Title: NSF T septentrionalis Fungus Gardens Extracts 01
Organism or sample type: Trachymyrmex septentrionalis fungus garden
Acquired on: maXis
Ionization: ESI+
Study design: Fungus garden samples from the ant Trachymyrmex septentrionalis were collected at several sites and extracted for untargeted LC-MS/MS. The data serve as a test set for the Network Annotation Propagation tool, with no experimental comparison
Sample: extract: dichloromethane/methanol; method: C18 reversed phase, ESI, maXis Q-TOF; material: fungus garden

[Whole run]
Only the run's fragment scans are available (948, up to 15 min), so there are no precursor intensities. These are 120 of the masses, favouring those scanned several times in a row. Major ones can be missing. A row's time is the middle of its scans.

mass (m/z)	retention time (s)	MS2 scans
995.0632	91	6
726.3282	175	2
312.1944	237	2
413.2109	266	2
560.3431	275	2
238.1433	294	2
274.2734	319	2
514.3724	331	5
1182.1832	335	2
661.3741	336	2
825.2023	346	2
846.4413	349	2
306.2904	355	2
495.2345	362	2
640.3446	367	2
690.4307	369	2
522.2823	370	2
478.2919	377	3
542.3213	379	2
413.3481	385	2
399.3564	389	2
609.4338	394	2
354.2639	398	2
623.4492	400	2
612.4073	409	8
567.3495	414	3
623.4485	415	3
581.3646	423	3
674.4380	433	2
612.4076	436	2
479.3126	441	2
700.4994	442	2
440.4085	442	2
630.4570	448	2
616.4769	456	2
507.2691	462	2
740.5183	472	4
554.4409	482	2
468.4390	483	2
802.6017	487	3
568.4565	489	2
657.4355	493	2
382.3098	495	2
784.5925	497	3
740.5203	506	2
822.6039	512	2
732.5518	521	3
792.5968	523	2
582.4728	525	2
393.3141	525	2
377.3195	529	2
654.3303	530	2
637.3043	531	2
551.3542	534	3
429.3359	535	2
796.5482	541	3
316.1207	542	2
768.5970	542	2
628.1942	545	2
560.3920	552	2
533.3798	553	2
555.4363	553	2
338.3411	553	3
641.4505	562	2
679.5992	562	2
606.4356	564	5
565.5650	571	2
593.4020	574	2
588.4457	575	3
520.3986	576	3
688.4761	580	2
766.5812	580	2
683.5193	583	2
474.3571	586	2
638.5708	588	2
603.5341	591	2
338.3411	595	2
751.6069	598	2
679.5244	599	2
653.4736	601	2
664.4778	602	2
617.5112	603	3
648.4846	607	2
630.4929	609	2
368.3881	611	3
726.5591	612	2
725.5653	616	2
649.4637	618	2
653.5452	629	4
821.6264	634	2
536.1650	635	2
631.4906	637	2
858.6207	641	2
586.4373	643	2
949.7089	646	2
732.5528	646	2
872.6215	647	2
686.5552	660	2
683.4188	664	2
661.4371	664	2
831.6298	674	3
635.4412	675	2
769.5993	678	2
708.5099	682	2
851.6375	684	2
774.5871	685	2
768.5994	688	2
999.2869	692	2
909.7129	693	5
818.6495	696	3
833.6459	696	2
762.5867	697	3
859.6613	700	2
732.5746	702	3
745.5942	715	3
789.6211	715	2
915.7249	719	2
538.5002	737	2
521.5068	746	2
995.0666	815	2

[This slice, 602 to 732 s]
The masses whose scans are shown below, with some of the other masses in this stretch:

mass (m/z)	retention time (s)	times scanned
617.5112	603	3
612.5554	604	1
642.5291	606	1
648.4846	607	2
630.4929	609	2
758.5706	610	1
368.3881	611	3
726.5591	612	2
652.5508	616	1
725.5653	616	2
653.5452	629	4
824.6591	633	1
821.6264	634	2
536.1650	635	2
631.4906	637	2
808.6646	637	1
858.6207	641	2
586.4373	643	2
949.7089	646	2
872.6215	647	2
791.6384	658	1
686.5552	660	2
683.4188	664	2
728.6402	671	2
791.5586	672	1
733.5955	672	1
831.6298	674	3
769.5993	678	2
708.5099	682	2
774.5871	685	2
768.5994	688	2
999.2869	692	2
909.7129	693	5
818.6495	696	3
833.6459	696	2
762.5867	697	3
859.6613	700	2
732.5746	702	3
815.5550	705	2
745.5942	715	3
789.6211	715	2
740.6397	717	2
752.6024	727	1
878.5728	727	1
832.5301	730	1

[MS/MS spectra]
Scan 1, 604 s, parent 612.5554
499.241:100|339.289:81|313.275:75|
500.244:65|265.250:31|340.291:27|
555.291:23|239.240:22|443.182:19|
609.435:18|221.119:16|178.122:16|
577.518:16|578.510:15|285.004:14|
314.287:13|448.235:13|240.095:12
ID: [M+NH4]+ of DG 16:0_18:1, C37H70O5 (rule-based lipid annotation). Double-bond positions are not determined.
Peaks: m/z 577.518 C37H69O4+ loss of H2O + NH3; m/z 339.289 C21H39O3+; m/z 313.275 C19H37O3+; m/z 178.122 C11H16NO+

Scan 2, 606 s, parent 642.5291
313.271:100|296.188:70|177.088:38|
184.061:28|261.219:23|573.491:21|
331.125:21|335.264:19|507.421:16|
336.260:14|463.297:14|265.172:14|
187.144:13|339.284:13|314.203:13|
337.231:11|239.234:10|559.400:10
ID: Ion formula probably C37H72NO7+. This spectrum alone may not be enough to confirm it.

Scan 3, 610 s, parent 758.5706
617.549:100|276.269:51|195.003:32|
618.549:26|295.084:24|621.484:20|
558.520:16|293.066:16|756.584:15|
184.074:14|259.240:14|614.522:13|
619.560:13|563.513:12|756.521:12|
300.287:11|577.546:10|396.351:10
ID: Ion formula probably C42H81NO8P+. Confidence 0.79. Class: Glycerophospholipids.
Peaks: m/z 617.549 C40H73O4+; m/z 563.513 C33H72O4P+; m/z 276.269 C19H34N+; m/z 184.074 C5H15NO4P+

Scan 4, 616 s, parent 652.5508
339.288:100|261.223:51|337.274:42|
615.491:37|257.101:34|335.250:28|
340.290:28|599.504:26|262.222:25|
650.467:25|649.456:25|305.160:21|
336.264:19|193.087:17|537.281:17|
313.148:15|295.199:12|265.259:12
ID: Ion formula probably C39H74NO6+.

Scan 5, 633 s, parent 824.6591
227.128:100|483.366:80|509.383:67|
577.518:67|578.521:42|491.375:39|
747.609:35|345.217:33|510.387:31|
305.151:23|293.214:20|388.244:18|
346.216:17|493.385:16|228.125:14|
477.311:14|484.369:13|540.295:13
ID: Ion formula probably C46H91NNaO9+. This ion alone may not settle the call. Confidence 0.69.
Peaks: m/z 747.609 C44H84NaO7+ loss of C2H7NO2; m/z 493.385 C28H54NaO5+; m/z 293.214 C21H27N+•; m/z 227.128 C12H19O4+

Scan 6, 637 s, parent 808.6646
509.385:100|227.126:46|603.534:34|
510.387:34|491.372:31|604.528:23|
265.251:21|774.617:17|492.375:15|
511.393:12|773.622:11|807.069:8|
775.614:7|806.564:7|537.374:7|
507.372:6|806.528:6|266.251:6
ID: Ion formula probably C48H90NO8+. Confidence 0.69.
Peaks: m/z 604.528 C38H70NO4+; m/z 603.534 C39H71O4+; m/z 509.385 C30H53O6+; m/z 491.372 C30H51O5+; m/z 265.251 C18H33O+

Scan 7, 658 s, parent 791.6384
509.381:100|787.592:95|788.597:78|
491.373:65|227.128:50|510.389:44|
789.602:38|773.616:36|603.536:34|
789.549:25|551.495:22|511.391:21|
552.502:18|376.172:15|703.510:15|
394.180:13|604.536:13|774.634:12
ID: Ion formula probably C48H87O8+.

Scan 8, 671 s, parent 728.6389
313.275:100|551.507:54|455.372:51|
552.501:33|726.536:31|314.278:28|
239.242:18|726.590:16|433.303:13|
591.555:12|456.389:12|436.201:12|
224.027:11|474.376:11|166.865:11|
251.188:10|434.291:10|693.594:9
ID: Ion formula probably C43H86NO7+.

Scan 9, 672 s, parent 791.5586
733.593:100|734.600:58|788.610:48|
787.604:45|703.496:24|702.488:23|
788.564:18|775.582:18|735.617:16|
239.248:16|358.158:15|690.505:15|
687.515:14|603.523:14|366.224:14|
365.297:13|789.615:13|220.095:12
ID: Ion formula probably C44H81NaO8P+. This ion alone may not settle the call. Some main peaks are unassigned, so the spectrum may be mixed.

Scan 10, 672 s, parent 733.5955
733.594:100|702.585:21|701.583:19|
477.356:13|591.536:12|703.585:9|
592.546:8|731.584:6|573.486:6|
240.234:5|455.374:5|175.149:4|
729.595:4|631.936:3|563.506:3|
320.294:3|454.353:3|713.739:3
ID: Ion formula probably C43H82NaO7+. This ion alone may not settle the call.

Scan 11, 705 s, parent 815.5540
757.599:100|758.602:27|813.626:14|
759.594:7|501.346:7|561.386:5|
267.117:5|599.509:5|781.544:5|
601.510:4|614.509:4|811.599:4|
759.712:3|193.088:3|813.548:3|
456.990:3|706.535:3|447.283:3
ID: Ion formula probably C43H80N2O10P+. Some main peaks are unassigned, so the spectrum may be mixed.

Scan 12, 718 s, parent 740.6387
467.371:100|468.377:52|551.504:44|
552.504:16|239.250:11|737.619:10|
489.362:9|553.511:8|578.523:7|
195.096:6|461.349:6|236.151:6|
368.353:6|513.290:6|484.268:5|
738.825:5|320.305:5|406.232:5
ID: Ion formula probably C44H86NO7+.
Peaks: m/z 551.504 C35H67O4+; m/z 467.371 C28H51O5+; m/z 368.353 C23H46NO2+

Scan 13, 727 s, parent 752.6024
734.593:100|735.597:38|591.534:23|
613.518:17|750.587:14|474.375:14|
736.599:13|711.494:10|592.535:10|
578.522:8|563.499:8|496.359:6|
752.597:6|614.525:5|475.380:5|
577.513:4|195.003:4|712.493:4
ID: Ion formula probably C44H82NO8+. This spectrum alone may not be enough to confirm it. Confidence 0.56.
Peaks: m/z 752.597 C44H82NO8+ (precursor); m/z 734.593 C44H80NO7+ loss of H2O; m/z 591.534 C38H71O4+

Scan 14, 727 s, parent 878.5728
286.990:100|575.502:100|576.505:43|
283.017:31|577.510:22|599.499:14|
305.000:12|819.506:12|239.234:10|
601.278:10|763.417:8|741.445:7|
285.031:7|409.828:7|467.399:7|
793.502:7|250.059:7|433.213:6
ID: Ion formula probably C45H85NO13P+. Confidence 0.81. Class: Glycerophospholipids.
Peaks: m/z 793.502 C44H74O10P+; m/z 575.502 C37H67O4+; m/z 433.213 C24H34O5P+; m/z 285.031 C15H10O4P+

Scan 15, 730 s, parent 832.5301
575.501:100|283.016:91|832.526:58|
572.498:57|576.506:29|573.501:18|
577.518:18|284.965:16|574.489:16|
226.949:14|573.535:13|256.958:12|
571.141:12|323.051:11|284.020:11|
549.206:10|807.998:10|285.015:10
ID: Ion formula probably C41H80NNaO12P+. This ion alone may not settle the call. Confidence 0.60.
Peaks: m/z 832.526 C41H80NNaO12P+ (precursor); m/z 549.206 C22H39NaO12P+; m/z 256.958 C4H4NO10P+•

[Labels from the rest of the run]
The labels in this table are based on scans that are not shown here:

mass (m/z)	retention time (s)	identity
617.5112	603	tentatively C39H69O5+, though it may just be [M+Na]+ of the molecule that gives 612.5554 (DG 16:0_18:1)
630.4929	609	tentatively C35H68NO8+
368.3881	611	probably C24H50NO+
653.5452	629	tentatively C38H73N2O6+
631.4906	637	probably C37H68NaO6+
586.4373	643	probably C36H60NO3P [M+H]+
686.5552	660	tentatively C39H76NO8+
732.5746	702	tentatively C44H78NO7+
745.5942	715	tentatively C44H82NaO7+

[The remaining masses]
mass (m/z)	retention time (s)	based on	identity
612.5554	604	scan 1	DG 16:0_18:1, C37H70O5 [M+NH4]+
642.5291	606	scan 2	tentatively C37H72NO7+
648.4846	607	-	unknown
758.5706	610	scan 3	tentatively C42H81NO8P+
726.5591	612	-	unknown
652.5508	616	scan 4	tentatively C39H74NO6+
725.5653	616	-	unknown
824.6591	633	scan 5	tentatively C46H91NNaO9+
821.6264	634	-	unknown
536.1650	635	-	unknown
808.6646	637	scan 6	tentatively C48H90NO8+
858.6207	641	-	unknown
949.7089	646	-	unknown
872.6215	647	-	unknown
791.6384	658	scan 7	tentatively C48H87O8+
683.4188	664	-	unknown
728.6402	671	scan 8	tentatively C43H86NO7+
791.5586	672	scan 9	tentatively C44H81NaO8P+ (the spectrum may be mixed)
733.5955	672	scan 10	tentatively C43H82NaO7+
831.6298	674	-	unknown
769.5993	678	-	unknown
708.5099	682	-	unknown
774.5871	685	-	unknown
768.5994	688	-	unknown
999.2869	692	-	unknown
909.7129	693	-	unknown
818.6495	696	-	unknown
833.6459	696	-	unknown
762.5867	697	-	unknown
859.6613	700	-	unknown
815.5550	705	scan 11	tentatively C43H80N2O10P+ (the spectrum may be mixed)
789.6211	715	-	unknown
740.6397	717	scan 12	tentatively C44H86NO7+
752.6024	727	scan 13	tentatively C44H82NO8+
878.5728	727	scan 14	tentatively C45H85NO13P+
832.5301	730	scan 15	tentatively C41H80NNaO12P+